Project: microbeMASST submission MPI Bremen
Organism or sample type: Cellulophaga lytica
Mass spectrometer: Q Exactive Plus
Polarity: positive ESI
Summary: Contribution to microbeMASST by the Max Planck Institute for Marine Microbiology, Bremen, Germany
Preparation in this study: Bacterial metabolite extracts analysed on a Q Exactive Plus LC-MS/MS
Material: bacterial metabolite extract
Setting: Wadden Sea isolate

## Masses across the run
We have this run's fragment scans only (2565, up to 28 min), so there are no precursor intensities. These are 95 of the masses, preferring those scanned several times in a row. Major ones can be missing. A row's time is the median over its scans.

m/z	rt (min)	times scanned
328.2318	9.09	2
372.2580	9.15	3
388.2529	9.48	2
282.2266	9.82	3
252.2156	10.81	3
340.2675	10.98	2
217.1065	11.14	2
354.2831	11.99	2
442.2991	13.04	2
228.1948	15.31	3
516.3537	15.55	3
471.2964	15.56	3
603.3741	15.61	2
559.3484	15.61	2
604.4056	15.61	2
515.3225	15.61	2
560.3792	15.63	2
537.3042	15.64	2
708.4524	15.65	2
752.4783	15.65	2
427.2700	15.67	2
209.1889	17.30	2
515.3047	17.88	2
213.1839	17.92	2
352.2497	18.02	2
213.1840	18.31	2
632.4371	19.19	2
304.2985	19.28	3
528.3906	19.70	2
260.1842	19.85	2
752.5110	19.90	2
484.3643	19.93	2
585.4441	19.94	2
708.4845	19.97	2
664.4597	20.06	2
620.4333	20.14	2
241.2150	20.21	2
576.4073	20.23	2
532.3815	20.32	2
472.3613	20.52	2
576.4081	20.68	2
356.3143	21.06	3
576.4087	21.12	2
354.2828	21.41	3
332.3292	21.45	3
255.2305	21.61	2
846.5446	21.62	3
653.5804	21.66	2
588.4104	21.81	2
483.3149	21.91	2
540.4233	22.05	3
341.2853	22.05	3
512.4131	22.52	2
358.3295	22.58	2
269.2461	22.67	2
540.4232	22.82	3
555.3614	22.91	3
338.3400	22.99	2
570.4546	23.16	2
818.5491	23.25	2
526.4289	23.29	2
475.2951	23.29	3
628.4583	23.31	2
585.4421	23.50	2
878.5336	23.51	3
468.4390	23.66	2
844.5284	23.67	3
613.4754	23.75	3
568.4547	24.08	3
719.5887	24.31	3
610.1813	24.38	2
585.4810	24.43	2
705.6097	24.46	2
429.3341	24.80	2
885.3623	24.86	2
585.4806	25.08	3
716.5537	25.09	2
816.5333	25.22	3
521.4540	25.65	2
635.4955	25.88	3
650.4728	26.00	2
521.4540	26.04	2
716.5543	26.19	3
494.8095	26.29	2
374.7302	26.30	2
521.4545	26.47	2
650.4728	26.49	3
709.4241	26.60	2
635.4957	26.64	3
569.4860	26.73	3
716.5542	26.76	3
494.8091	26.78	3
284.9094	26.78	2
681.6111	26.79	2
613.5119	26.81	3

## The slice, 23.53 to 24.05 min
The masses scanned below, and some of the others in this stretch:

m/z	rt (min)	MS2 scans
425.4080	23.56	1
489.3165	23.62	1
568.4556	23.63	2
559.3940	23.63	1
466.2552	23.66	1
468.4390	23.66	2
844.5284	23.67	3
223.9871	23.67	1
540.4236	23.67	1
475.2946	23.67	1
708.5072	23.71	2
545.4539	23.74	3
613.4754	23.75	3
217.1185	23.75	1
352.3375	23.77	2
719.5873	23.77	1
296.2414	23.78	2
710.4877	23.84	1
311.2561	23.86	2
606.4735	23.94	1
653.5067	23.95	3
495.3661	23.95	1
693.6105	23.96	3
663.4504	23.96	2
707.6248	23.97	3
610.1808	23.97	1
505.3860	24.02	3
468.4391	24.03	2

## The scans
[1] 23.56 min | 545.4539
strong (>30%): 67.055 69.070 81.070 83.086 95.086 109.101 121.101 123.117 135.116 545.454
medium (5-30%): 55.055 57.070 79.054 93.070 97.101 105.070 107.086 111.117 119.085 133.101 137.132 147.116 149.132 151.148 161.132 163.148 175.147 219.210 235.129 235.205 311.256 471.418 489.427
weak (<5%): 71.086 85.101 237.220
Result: Ion formula probably C35H61O4+. Estimated probability 0.70.

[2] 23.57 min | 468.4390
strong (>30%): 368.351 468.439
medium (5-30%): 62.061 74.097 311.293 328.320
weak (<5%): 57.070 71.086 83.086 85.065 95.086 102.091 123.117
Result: [M+H]+ of C29H57NO3; probably CCCCCCCCCCCCCCCCCC(=O)OCCN1C(C)(C)CC(O)CC1(C)C or a near isomer. Estimated probability 0.71. Likely class: Fatty Acyls.

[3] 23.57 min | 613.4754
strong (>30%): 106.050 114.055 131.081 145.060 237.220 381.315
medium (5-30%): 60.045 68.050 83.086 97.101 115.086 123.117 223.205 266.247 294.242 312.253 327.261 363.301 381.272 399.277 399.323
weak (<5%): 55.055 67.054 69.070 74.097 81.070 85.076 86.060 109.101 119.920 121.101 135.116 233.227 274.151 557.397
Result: Assigned ions: 237.220 C16H29O+, 145.060 C5H9N2O3+, 131.081 C5H11N2O2+, 106.050 C3H8NO3+. [M+H]+ of C34H64N2O7; a weak lead is CCCCCCCCCCCCCCCCCCC(=O)OC(CCC)CCCCCC(=O)NCC(=O)NC(CO)C(=O)O or something close to it. Estimated probability 0.53. Likely class: Carboxylic acids and derivatives.

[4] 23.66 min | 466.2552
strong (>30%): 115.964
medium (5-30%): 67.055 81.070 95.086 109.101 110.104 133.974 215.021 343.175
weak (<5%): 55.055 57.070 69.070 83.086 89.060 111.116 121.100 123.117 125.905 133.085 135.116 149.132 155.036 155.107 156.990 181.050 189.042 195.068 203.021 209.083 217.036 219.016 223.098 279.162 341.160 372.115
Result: By mass alone: 109.101 C8H13+, 95.086 C7H11+, 81.070 C6H9+.

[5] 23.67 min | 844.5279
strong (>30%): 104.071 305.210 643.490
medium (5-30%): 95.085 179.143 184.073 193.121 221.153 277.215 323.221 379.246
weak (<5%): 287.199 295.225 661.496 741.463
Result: By mass alone: 104.071 C4H10NO2+, 95.085 C7H11+.

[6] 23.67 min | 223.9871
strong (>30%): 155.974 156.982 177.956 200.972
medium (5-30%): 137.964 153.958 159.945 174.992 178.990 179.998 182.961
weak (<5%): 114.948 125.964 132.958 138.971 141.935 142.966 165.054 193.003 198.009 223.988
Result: Reads as inorganic or metal-containing ion. Estimated probability 0.80.

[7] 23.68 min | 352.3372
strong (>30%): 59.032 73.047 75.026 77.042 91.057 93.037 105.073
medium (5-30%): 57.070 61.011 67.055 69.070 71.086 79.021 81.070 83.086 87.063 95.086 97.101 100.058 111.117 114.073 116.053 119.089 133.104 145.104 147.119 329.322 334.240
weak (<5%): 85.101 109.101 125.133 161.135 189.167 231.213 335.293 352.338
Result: By mass alone: 111.117 C8H15+, 97.101 C7H13+, 83.086 C6H11+, 71.086 C5H11+, 57.070 C4H9+.

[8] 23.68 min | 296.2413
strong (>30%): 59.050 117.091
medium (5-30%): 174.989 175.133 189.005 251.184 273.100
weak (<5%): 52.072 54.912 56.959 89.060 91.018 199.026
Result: Neutral losses: C2H7N to 251.184. Assigned product ions: 117.091 C6H13O2+, 59.050 C3H7O+. Ion formula probably C14H34NO5+. Estimated probability 0.71.
Structure candidates for C14H30O5 [M+NH4]+, most likely first:
- CCOCC(C)OCC(C)OCC(C)OCC(C)O (0.27)
- 2-[2-[2-(2-ethoxypropoxy)propoxy]propoxy]propan-1-ol, CCOC(C)COC(C)COC(C)COC(C)CO (0.08)
- CCOCCCOCCCOCCCOCCCO (in silico) (0.03)
- not listed (0.62)

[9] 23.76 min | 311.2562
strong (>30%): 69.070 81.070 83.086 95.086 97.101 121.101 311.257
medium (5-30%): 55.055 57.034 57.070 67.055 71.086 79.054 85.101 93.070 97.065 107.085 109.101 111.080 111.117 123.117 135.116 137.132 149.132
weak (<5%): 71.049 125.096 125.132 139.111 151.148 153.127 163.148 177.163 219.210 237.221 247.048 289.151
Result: Tentatively the lipid MG 16:1 (C19H36O4, [M+H-H2O]+). Estimated probability 0.53.

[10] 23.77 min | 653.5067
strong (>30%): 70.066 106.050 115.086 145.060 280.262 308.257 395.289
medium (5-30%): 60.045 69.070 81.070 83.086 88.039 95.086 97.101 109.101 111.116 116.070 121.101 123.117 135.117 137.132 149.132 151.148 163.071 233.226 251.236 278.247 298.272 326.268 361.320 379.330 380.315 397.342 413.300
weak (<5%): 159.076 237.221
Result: Fragment formulas: 280.262 C18H34NO+, 145.060 C5H9N2O3+, 115.086 C5H11N2O+. [M+H]+ of C37H68N2O7; a weak lead is CCCCCC=CCCCCCCCC(=O)OC(CCCCCCCC)CCCCCCCC(=O)NCC(=O)NC(CO)C(=O)O or something close to it. Estimated probability 0.52. Likely class: Carboxylic acids and derivatives.

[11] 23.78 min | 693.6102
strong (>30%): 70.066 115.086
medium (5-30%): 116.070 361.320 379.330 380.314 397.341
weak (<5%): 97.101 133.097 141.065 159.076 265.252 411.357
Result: Fragments: 115.086 C5H11N2O+, 70.066 C4H8N+. C42H81N2O5+; most likely C42H80N2O5 as [M+H]+. No structure assigned. Estimated probability 0.98. Likely class: Carboxylic acids and derivatives.
Structure candidates for C42H80N2O5 [M+H]+, most likely first:
- CCCCCCCCCCCCCCCC(CC(=O)NC(CCCN)C(=O)O)OC(=O)CCCCCCCCCC1CC1CCCCCC (0.24)
- CCCCCCCCCC=CCCCCCCCC(=O)OC(CCCCCCCCC)CCCCCCCC(=O)NC(CCCN)C(=O)O (0.03)
- CCCCCCCCC=CCCCCCCCCC(=O)OC(CCCCCCCCCCCCCCC)CC(=O)NC(CCCN)C(=O)O (in silico) (0.03)
- not listed (0.70)

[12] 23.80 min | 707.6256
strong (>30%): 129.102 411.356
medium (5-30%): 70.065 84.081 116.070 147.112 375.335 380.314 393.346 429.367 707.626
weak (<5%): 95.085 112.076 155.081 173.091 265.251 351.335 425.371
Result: Ion formula probably C43H83N2O5+. Estimated probability 0.78.

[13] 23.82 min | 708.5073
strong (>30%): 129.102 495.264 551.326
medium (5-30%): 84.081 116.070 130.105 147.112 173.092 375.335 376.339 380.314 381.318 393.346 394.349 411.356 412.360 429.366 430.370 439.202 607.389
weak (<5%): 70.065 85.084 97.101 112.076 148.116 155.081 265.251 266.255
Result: By mass alone: 173.092 C7H13N2O3+, 147.112 C6H15N2O2+, 129.102 C6H13N2O+, 116.070 C5H10NO2+, 84.081 C5H10N+.

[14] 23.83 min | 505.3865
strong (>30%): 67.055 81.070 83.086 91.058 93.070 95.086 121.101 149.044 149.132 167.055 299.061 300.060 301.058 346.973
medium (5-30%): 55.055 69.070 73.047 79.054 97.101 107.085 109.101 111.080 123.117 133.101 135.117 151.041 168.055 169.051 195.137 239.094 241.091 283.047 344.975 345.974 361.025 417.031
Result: Fragments: 93.070 C7H9+, 81.070 C6H9+, 67.055 C5H7+. Ion formula probably C31H53O5+.

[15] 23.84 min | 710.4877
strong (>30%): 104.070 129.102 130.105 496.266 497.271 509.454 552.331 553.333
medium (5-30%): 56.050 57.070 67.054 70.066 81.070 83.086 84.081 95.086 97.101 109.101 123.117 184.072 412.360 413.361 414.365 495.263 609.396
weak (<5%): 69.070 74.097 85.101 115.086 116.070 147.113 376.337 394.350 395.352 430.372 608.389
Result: By mass alone: 129.102 C6H13N2O+, 109.101 C8H13+, 104.070 C4H10NO2+, 95.086 C7H11+, 83.086 C6H11+.

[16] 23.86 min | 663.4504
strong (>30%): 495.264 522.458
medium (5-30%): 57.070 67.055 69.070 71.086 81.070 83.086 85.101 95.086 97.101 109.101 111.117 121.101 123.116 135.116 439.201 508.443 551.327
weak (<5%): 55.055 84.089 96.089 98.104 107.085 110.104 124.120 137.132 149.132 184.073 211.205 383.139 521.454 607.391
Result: [M+H]+ of C42H63O4P; probably Tris(2,4-di-tert-butylphenyl)phosphate, CC(C)(C)c1ccc(OP(=O)(Oc2ccc(C(C)(C)C)cc2C(C)(C)C)Oc2ccc(C(C)(C)C)cc2C(C)(C)C)c(C(C)(C)C)c1 or a near isomer. Estimated probability 0.72.
Structure candidates for C42H63O4P [M+H]+, most likely first:
- Tris(2,4-di-tert-butylphenyl)phosphate, CC(C)(C)c1ccc(OP(=O)(Oc2ccc(C(C)(C)C)cc2C(C)(C)C)Oc2ccc(C(C)(C)C)cc2C(C)(C)C)c(C(C)(C)C)c1 (0.47)
- tris(3,5-ditert-butylphenyl) phosphate, CC(C)(C)c1cc(OP(=O)(Oc2cc(C(C)(C)C)cc(C(C)(C)C)c2)Oc2cc(C(C)(C)C)cc(C(C)(C)C)c2)cc(C(C)(C)C)c1 (0.03)
- not listed (0.50)

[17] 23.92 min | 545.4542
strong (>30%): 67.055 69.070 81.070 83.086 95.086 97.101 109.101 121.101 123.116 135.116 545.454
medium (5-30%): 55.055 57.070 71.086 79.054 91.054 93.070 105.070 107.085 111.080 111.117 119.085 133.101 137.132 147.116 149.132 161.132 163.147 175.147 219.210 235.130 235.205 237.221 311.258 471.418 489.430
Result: Assigned product ions: 95.086 C7H11+, 81.070 C6H9+. Ion formula probably C35H61O4+. Estimated probability 0.70.

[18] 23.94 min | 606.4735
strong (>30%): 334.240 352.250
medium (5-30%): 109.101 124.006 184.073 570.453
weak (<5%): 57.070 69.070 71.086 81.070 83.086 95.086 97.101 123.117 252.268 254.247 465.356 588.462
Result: Fragment formulas: 352.250 C17H38NO4S+, 334.240 C17H36NO3S+. C33H68NO6S+; most likely C33H67NO6S as [M+H]+. No structure assigned. Estimated probability 0.86. Likely class: Fatty Acyls.
Structure candidates for C33H67NO6S [M+H]+, most likely first:
- CC(C)CCCCCCCCCCCC(O)C(=O)NC(CS(=O)(=O)O)C(O)CCCCCCCCCCCC(C)C (in silico) (0.07)
- CCCCCCCCCCCCCCC(O)C(=O)NC(CS(=O)(=O)O)C(O)CCCCCCCCCCCCCC (0.04)
- not listed (0.89)

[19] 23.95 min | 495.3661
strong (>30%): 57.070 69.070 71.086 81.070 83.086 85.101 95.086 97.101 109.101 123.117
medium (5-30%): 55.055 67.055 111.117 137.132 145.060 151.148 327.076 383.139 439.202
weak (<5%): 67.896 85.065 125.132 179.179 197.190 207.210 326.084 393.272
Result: By mass alone: 109.101 C8H13+, 95.086 C7H11+, 83.086 C6H11+, 81.070 C6H9+, 71.086 C5H11+.

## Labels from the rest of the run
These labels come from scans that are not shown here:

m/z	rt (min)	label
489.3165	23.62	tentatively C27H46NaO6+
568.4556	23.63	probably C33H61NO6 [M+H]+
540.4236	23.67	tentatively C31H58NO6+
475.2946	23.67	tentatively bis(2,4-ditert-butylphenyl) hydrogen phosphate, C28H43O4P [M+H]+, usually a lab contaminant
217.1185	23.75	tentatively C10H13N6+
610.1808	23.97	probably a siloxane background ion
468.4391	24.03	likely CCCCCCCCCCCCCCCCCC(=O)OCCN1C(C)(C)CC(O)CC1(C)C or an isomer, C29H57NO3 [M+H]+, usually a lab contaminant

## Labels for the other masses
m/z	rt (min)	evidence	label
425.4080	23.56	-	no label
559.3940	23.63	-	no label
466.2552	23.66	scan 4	no label
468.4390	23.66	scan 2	likely CCCCCCCCCCCCCCCCCC(=O)OCCN1C(C)(C)CC(O)CC1(C)C or an isomer, C29H57NO3 [M+H]+, usually a lab contaminant
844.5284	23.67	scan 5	no label
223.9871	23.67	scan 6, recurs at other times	probably an inorganic or metal-containing ion (perhaps background, or a peak's tail)
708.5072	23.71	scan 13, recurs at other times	no label (perhaps background, or a peak's tail)
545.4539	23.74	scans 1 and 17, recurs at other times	tentatively C35H61O4+ (perhaps background, or a peak's tail)
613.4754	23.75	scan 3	tentatively CCCCCCCCCCCCCCCCCCC(=O)OC(CCC)CCCCCC(=O)NCC(=O)NC(CO)C(=O)O or an isomer, C34H64N2O7 [M+H]+
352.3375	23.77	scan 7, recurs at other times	no label (perhaps background, or a peak's tail)
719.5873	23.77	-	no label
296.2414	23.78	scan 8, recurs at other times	tentatively C14H34NO5+ (perhaps background, or a peak's tail)
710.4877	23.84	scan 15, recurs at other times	no label (perhaps background, or a peak's tail)
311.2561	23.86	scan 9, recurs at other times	tentatively MG 16:1, C19H36O4 [M+H-H2O]+ (perhaps background, or a peak's tail)
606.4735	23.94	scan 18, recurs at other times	probably C33H67NO6S [M+H]+ (perhaps background, or a peak's tail)
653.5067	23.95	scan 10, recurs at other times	tentatively CCCCCC=CCCCCCCCC(=O)OC(CCCCCCCC)CCCCCCCC(=O)NCC(=O)NC(CO)C(=O)O or an isomer, C37H68N2O7 [M+H]+ (perhaps background, or a peak's tail)
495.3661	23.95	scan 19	no label
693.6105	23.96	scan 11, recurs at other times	probably C42H80N2O5 [M+H]+ (perhaps background, or a peak's tail)
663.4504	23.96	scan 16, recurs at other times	likely Tris(2,4-di-tert-butylphenyl)phosphate or an isomer, C42H63O4P [M+H]+, usually a lab contaminant (perhaps background, or a peak's tail)
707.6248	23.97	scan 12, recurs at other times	tentatively C43H83N2O5+ (perhaps background, or a peak's tail)
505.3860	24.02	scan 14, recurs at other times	tentatively C31H53O5+ (perhaps background, or a peak's tail)